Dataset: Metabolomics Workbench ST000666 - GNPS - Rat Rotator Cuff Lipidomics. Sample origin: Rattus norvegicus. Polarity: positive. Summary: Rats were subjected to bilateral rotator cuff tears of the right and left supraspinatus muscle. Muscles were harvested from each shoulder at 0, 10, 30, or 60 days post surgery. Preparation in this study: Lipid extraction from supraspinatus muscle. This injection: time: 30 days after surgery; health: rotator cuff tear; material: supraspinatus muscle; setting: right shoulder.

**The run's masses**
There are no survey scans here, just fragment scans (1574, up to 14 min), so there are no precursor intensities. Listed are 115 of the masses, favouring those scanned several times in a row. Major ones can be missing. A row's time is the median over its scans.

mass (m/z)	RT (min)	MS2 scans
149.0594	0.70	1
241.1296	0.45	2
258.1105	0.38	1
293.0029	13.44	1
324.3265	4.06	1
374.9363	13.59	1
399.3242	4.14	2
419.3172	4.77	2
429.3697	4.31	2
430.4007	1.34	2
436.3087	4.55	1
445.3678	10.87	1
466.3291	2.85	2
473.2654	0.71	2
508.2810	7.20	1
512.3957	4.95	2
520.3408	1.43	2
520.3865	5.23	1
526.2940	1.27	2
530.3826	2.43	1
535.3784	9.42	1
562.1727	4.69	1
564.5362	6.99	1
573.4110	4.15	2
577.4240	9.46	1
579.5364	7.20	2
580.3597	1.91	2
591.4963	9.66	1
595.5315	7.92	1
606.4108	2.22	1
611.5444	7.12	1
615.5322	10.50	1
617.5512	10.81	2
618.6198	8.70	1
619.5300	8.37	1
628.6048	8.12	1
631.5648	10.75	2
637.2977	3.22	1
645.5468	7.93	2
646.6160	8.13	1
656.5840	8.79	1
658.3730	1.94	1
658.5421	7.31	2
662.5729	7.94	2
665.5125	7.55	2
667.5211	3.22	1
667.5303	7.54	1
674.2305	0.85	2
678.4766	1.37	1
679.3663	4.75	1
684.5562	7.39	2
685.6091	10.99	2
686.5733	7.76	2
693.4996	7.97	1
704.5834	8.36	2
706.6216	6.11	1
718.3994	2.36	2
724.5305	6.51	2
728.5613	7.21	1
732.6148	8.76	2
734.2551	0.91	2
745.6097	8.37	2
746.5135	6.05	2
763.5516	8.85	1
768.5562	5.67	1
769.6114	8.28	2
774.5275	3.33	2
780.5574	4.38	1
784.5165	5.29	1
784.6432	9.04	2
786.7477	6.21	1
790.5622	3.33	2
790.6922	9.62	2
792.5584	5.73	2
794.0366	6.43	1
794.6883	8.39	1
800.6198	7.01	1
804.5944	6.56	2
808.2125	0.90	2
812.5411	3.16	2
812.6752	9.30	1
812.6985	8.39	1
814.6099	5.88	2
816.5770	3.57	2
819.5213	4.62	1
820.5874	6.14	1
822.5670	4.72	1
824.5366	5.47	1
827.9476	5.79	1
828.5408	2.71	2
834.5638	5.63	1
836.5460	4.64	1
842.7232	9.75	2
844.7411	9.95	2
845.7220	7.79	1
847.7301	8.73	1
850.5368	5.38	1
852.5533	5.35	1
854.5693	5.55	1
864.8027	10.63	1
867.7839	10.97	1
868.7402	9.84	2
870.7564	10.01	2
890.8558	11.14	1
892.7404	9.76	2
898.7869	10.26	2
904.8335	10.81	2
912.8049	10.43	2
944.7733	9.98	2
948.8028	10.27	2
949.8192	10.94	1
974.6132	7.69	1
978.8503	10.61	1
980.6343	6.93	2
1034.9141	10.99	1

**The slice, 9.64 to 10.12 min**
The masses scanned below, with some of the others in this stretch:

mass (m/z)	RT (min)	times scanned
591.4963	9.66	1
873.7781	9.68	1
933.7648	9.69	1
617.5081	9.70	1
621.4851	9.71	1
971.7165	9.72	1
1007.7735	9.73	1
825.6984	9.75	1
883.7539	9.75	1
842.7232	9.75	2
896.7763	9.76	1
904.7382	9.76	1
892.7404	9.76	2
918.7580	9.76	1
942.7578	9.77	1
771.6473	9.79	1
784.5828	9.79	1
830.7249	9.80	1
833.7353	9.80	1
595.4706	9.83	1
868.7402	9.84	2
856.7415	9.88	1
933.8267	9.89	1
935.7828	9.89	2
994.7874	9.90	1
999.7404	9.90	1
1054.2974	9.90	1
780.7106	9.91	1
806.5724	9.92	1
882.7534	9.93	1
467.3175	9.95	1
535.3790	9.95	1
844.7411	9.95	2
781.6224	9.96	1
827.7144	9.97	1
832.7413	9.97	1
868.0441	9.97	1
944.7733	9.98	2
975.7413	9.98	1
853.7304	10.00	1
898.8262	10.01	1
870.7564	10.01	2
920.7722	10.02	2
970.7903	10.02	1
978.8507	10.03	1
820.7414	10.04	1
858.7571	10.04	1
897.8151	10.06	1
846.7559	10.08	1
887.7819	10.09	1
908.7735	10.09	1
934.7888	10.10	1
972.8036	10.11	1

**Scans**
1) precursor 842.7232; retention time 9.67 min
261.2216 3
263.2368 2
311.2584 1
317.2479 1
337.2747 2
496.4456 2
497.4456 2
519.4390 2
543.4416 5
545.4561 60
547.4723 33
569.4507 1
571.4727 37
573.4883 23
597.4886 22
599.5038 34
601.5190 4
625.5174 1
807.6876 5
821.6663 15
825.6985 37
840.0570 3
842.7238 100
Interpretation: Lipid: TG 50:5 (C53H92O6, [M+NH4]+).
Peak formulas, by exact mass: 842.7238 precursor; 825.6985 C53H93O6+; 807.6876 C53H91O5+; 601.5190 C39H69O4+; 599.5038 C39H67O4+; 597.4886 C39H65O4+; 573.4883 C37H65O4+; 571.4727 C37H63O4+; 547.4723 C35H63O4+; 545.4561 C35H61O4+; 543.4416 C35H59O4+; 261.2216 C18H29O+

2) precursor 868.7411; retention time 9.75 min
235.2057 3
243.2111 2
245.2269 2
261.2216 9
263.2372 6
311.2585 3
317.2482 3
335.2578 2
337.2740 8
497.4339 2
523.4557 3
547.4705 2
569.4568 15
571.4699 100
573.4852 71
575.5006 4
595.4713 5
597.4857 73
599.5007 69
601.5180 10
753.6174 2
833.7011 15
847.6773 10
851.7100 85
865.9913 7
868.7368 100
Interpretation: Level 3: TG 52:6 | C55H94O6 | [M+NH4]+. Sum composition; the individual chains are not resolved.
Peak formulas, by exact mass: 868.7368 precursor; 851.7100 C55H95O6+; 833.7011 C55H93O5+; 601.5180 C39H69O4+; 597.4857 C39H65O4+; 595.4713 C39H63O4+; 571.4699 C37H63O4+; 569.4568 C37H61O4+; 337.2740 C21H37O3+; 263.2372 C18H31O+; 261.2216 C18H29O+

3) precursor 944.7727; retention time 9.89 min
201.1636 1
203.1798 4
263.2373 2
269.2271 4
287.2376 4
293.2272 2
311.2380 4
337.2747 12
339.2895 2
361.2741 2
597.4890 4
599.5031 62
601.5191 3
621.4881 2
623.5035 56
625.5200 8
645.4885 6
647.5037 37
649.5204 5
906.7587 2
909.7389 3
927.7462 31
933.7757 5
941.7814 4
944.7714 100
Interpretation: [M+NH4]+ of TG 58:10, C61H98O6 (rule-based lipid annotation).
Peak formulas, by exact mass: 944.7714 precursor; 927.7462 C61H99O6+; 909.7389 C61H97O5+; 649.5204 C43H69O4+; 647.5037 C43H67O4+; 645.4885 C43H65O4+; 625.5200 C41H69O4+; 623.5035 C41H67O4+; 601.5191 C39H69O4+; 599.5031 C39H67O4+; 597.4890 C39H65O4+; 337.2747 C21H37O3+; 311.2380 C22H31O+; 287.2376 C20H31O+; 269.2271 C20H29+; 203.1798 C15H23+

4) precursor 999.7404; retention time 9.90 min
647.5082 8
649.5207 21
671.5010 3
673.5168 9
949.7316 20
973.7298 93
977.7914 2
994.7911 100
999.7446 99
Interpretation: Best ion formula, uncertain: C65H100NaO6+. Another ion of the same compound would help confirm this.

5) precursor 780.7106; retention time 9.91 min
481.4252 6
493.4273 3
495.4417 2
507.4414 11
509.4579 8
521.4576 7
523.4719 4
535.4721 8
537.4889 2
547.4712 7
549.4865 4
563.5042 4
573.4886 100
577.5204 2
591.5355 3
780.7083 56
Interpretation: Ion formula C48H94NO6+; adduct and structure open. Some main peaks are unassigned, so the spectrum may be mixed.

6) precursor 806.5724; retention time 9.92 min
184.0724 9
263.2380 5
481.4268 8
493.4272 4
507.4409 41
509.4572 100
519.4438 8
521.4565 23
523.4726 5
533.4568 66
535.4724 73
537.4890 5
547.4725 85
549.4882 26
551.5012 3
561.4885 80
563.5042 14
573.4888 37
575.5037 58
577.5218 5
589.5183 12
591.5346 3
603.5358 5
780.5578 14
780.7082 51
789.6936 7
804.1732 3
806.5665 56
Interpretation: A weak lead: PC 38:6, C46H80NO8P, [M+H]+. A better scan would help confirm this. Estimated probability 0.65.
Peak formulas, by exact mass: 806.5665 precursor; 780.5578 C44H79NO8P+; 603.5358 C39H71O4+; 589.5183 C38H69O4+; 577.5218 C37H69O4+; 575.5037 C37H67O4+; 573.4888 C37H65O4+; 563.5042 C36H67O4+; 561.4885 C36H65O4+; 549.4882 C35H65O4+; 547.4725 C35H63O4+; 537.4890 C34H65O4+; 535.4724 C34H63O4+; 533.4568 C34H61O4+; 523.4726 C33H63O4+; 521.4565 C33H61O4+; 519.4438 C33H59O4+; 509.4572 C32H61O4+; 507.4409 C32H59O4+; 493.4272 C31H57O4+; 481.4268 C30H57O4+; 263.2380 C18H31O+

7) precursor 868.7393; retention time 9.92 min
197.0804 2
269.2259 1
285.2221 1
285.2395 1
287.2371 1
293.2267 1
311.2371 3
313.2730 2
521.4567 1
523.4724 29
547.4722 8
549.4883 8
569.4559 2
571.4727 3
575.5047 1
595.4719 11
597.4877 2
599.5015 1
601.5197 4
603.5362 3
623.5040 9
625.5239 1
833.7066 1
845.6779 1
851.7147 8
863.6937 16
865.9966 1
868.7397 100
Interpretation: [M+NH4]+ of TG 52:6, C55H94O6 (rule-based lipid annotation). Sum composition; the individual chains are not resolved.
Peak formulas, by exact mass: 868.7397 precursor; 851.7147 C55H95O6+; 623.5040 C41H67O4+; 603.5362 C39H71O4+; 601.5197 C39H69O4+; 599.5015 C39H67O4+; 597.4877 C39H65O4+; 595.4719 C39H63O4+; 571.4727 C37H63O4+; 569.4559 C37H61O4+; 549.4883 C35H65O4+; 547.4722 C35H63O4+; 523.4724 C33H63O4+; 313.2730 C19H37O3+; 311.2371 C22H31O+; 293.2267 C22H29+; 197.0804 C10H13O4+

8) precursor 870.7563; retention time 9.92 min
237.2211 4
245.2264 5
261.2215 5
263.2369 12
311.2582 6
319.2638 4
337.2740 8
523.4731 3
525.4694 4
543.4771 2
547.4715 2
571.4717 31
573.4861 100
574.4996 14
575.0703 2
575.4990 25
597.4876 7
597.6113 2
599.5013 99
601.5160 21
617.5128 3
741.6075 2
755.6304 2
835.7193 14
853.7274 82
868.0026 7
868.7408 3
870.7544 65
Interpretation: Level 3: TG 52:5 | C55H96O6 | [M+NH4]+. Sum composition; the individual chains are not resolved.
Peak formulas, by exact mass: 870.7544 precursor; 853.7274 C55H97O6+; 835.7193 C55H95O5+; 599.5013 C39H67O4+; 597.4876 C39H65O4+; 574.4996 C37H66O4+•; 573.4861 C37H65O4+; 571.4717 C37H63O4+; 337.2740 C21H37O3+; 311.2582 C19H35O3+; 263.2369 C18H31O+; 261.2215 C18H29O+; 245.2264 C18H29+; 237.2211 C16H29O+

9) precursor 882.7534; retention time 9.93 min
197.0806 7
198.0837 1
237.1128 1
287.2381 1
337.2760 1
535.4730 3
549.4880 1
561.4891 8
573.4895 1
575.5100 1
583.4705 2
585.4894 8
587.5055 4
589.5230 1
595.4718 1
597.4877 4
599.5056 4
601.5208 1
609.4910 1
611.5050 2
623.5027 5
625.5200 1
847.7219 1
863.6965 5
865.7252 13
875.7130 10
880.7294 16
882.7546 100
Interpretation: [M+NH4]+ of TG 53:6, C56H96O6 (rule-based lipid annotation).
Peak formulas, by exact mass: 882.7546 precursor; 865.7252 C56H97O6+; 847.7219 C56H95O5+; 625.5200 C41H69O4+; 623.5027 C41H67O4+; 611.5050 C40H67O4+; 609.4910 C40H65O4+; 601.5208 C39H69O4+; 599.5056 C39H67O4+; 597.4877 C39H65O4+; 595.4718 C39H63O4+; 587.5055 C38H67O4+; 585.4894 C38H65O4+; 583.4705 C38H63O4+; 573.4895 C37H65O4+; 561.4891 C36H65O4+; 549.4880 C35H65O4+; 535.4730 C34H63O4+; 337.2760 C21H37O3+; 237.1128 C13H17O4+; 197.0806 C10H13O4+

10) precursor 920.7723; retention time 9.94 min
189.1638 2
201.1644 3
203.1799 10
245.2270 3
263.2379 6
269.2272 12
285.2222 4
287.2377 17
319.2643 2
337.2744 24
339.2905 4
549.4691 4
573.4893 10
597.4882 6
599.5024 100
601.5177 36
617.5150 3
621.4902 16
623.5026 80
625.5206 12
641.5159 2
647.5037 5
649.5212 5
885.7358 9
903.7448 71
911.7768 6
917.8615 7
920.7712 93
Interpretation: Lipid: TG 56:8 (C59H98O6, [M+NH4]+).
Peak formulas, by exact mass: 920.7712 precursor; 903.7448 C59H99O6+; 885.7358 C59H97O5+; 649.5212 C43H69O4+; 647.5037 C43H67O4+; 625.5206 C41H69O4+; 623.5026 C41H67O4+; 621.4902 C41H65O4+; 601.5177 C39H69O4+; 599.5024 C39H67O4+; 597.4882 C39H65O4+; 573.4893 C37H65O4+; 337.2744 C21H37O3+; 287.2377 C20H31O+; 269.2272 C20H29+; 263.2379 C18H31O+; 203.1799 C15H23+

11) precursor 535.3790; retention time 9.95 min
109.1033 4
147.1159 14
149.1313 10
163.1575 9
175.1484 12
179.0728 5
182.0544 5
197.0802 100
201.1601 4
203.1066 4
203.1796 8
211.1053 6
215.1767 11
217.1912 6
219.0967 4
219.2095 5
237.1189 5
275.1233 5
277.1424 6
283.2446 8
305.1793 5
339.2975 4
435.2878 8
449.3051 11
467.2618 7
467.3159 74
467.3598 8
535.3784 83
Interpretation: Formula candidates: C27H55N2O6S+ 0.15. Mass differences fit C5H8 to 467.3159.

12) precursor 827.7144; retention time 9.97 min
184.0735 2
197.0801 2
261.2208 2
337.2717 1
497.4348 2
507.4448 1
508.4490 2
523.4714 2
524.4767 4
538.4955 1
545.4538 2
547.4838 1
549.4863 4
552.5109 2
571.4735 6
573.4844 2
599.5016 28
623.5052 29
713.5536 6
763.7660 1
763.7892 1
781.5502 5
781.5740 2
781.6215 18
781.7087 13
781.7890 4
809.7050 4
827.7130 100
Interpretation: Best ion formula, uncertain: C53H95O6+.

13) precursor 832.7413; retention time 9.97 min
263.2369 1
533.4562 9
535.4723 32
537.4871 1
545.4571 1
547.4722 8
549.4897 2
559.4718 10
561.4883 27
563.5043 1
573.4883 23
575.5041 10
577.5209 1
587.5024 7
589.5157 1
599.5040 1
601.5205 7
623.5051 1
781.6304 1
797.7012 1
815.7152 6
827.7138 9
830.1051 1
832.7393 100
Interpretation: Lipid: TG 49:3 (C52H94O6, [M+NH4]+). Only the total of carbons and double bonds is known.
Peak formulas, by exact mass: 832.7393 precursor; 815.7152 C52H95O6+; 601.5205 C39H69O4+; 587.5024 C38H67O4+; 575.5041 C37H67O4+; 573.4883 C37H65O4+; 561.4883 C36H65O4+; 559.4718 C36H63O4+; 549.4897 C35H65O4+; 547.4722 C35H63O4+; 535.4723 C34H63O4+; 533.4562 C34H61O4+; 263.2369 C18H31O+

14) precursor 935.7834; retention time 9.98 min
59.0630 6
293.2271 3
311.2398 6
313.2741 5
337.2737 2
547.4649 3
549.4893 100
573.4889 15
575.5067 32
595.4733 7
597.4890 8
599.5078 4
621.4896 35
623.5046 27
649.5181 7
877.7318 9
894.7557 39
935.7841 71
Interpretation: Ion formula C59H103N2O6+; adduct and structure open. Another ion of the same compound would help confirm this. Estimated probability 0.91.
Peak formulas, by exact mass: 935.7841 precursor; 894.7557 C57H100NO6+; 877.7318 C57H97O6+; 623.5046 C41H67O4+; 621.4896 C41H65O4+; 597.4890 C39H65O4+; 595.4733 C39H63O4+; 573.4889 C37H65O4+; 549.4893 C35H65O4+; 313.2741 C19H37O3+

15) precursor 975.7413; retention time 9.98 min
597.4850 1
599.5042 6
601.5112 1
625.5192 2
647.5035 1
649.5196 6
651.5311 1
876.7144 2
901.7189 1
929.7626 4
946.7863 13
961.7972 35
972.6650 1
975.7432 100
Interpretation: Ion formula C63H100NaO6+; adduct and structure open. Another ion of the same compound would help confirm this.

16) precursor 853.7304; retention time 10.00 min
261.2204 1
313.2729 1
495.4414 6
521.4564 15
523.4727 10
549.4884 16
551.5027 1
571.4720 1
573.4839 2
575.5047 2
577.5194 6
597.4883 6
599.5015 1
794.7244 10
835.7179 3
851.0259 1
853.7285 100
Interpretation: Comes out with scan 8, and together they fit one molecule, C55H96O6, as [M+NH4]+ there and [M+H]+ here. So this ion is probably C55H97O6+.
Peak formulas, by exact mass: 853.7285 precursor; 835.7179 C55H95O5+; 599.5015 C39H67O4+; 597.4883 C39H65O4+; 577.5194 C37H69O4+; 575.5047 C37H67O4+; 571.4720 C37H63O4+; 551.5027 C35H67O4+; 549.4884 C35H65O4+; 523.4727 C33H63O4+; 521.4564 C33H61O4+; 495.4414 C31H59O4+; 261.2204 C18H29O+

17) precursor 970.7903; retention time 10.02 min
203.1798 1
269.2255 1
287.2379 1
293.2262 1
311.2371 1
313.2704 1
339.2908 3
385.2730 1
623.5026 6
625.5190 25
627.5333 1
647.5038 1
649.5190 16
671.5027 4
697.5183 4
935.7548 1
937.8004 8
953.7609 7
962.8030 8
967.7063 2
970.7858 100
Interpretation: [M+NH4]+ of TG 60:11, C63H100O6 (rule-based lipid annotation).
Peak formulas, by exact mass: 970.7858 precursor; 953.7609 C63H101O6+; 697.5183 C47H69O4+; 671.5027 C45H67O4+; 649.5190 C43H69O4+; 625.5190 C41H69O4+; 623.5026 C41H67O4+; 339.2908 C21H39O3+; 311.2371 C22H31O+

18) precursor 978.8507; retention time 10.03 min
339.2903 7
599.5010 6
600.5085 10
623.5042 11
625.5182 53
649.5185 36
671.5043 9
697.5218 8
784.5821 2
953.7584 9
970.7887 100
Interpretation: Ion formula C63H112NO6+; adduct and structure open.

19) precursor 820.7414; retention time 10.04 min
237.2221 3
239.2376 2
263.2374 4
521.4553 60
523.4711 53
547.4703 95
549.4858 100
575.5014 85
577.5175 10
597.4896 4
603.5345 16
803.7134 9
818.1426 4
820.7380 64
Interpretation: triacylglycerol; TG 48:2; C51H94O6; [M+NH4]+.
Peak formulas, by exact mass: 820.7380 precursor; 803.7134 C51H95O6+; 603.5345 C39H71O4+; 577.5175 C37H69O4+; 575.5014 C37H67O4+; 549.4858 C35H65O4+; 547.4703 C35H63O4+; 523.4711 C33H63O4+; 521.4553 C33H61O4+

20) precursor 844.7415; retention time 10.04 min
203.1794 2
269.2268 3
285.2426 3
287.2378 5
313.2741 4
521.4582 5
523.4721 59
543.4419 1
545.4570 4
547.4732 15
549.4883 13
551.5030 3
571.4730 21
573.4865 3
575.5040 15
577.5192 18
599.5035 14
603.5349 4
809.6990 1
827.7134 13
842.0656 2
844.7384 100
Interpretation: triacylglycerol; TG 50:4; C53H94O6; [M+NH4]+.
Peak formulas, by exact mass: 844.7384 precursor; 827.7134 C53H95O6+; 603.5349 C39H71O4+; 599.5035 C39H67O4+; 577.5192 C37H69O4+; 575.5040 C37H67O4+; 573.4865 C37H65O4+; 571.4730 C37H63O4+; 551.5030 C35H67O4+; 549.4883 C35H65O4+; 547.4732 C35H63O4+; 545.4570 C35H61O4+; 523.4721 C33H63O4+; 521.4582 C33H61O4+; 313.2741 C19H37O3+; 287.2378 C20H31O+; 285.2426 C17H33O3+; 269.2268 C20H29+

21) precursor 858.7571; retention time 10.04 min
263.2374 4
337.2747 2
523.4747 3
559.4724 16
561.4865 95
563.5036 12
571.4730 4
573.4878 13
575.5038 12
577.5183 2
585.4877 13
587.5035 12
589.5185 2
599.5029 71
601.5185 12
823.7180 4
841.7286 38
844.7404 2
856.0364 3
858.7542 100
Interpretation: Lipid: TG 51:4 (C54H96O6, [M+NH4]+).
Peak formulas, by exact mass: 858.7542 precursor; 841.7286 C54H97O6+; 823.7180 C54H95O5+; 601.5185 C39H69O4+; 599.5029 C39H67O4+; 587.5035 C38H67O4+; 585.4877 C38H65O4+; 575.5038 C37H67O4+; 573.4878 C37H65O4+; 563.5036 C36H67O4+; 561.4865 C36H65O4+; 559.4724 C36H63O4+; 263.2374 C18H31O+

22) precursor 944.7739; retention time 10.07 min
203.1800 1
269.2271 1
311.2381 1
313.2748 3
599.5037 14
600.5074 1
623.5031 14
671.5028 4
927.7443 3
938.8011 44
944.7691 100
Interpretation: [M+NH4]+ of TG 58:10, C61H98O6 (rule-based lipid annotation).
Peak formulas, by exact mass: 944.7691 precursor; 927.7443 C61H99O6+; 671.5028 C45H67O4+; 623.5031 C41H67O4+; 599.5037 C39H67O4+; 313.2748 C19H37O3+

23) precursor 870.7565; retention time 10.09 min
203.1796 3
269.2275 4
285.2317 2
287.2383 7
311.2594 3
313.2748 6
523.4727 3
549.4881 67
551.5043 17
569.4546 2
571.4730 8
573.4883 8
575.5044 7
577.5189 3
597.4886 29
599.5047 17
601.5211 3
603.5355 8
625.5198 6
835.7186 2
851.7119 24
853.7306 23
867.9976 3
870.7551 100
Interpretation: Lipid: TG 52:5 (C55H96O6, [M+NH4]+).
Peak formulas, by exact mass: 870.7551 precursor; 853.7306 C55H97O6+; 625.5198 C41H69O4+; 603.5355 C39H71O4+; 601.5211 C39H69O4+; 599.5047 C39H67O4+; 597.4886 C39H65O4+; 575.5044 C37H67O4+; 573.4883 C37H65O4+; 571.4730 C37H63O4+; 551.5043 C35H67O4+; 549.4881 C35H65O4+; 523.4727 C33H63O4+; 313.2748 C19H37O3+; 311.2594 C19H35O3+; 287.2383 C20H31O+; 269.2275 C20H29+; 203.1796 C15H23+

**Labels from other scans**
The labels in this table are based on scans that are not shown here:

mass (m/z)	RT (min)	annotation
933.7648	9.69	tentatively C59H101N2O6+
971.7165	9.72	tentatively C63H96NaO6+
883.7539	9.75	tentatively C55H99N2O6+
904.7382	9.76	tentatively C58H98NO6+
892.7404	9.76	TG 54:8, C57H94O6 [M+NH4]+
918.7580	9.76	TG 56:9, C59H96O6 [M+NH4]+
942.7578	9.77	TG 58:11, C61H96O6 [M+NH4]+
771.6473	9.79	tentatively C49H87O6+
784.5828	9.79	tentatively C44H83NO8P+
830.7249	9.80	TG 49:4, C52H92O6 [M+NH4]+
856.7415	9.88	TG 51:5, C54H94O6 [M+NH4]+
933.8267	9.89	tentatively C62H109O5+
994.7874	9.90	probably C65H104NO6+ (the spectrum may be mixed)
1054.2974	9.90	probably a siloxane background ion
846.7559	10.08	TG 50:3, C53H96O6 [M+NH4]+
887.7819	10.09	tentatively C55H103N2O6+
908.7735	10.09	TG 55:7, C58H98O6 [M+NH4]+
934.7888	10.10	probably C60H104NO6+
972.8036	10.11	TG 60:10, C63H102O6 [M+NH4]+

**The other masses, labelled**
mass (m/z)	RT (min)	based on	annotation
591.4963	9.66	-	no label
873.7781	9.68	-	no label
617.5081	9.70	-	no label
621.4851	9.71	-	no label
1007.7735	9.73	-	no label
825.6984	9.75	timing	probably [M+H]+ of the molecule that gives 842.7232 (TG 50:5)
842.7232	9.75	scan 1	TG 50:5, C53H92O6 [M+NH4]+
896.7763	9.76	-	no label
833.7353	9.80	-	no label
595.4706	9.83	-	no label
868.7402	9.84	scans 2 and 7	TG 52:6, C55H94O6 [M+NH4]+
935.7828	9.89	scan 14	probably C59H103N2O6+
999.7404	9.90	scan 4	tentatively C65H100NaO6+
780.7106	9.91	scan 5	probably C48H94NO6+ (the spectrum may be mixed)
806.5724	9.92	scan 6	tentatively PC 38:6, C46H80NO8P [M+H]+
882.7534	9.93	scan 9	TG 53:6, C56H96O6 [M+NH4]+
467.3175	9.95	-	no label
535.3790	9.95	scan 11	no label
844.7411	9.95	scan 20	TG 50:4, C53H94O6 [M+NH4]+
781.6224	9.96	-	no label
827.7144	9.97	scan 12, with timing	probably [M+H]+ of the molecule that gives 844.7411 (TG 50:4)
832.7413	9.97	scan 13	TG 49:3, C52H94O6 [M+NH4]+
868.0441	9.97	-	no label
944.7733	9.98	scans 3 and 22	TG 58:10, C61H98O6 [M+NH4]+
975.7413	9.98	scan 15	probably C63H100NaO6+
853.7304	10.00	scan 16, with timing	probably [M+H]+ of the molecule that gives 870.7564 (TG 52:5)
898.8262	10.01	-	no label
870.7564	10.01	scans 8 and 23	TG 52:5, C55H96O6 [M+NH4]+
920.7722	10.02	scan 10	TG 56:8, C59H98O6 [M+NH4]+
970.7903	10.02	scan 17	TG 60:11, C63H100O6 [M+NH4]+
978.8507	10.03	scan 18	probably C63H112NO6+
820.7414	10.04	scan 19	TG 48:2, C51H94O6 [M+NH4]+
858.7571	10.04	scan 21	TG 51:4, C54H96O6 [M+NH4]+
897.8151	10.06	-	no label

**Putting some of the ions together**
- At 9.75 min, 2 masses probably come from one molecule, TG 50:5 (C53H92O6): 842.7232 [M+NH4]+ and 825.6984 [M+H]+.
- At 9.95 min, 2 masses probably come from one molecule, TG 50:4 (C53H94O6): 844.7411 [M+NH4]+ and 827.7144 [M+H]+.
- At 10.01 min, 2 masses probably come from one molecule, TG 52:5 (C55H96O6): 870.7564 [M+NH4]+ and 853.7304 [M+H]+.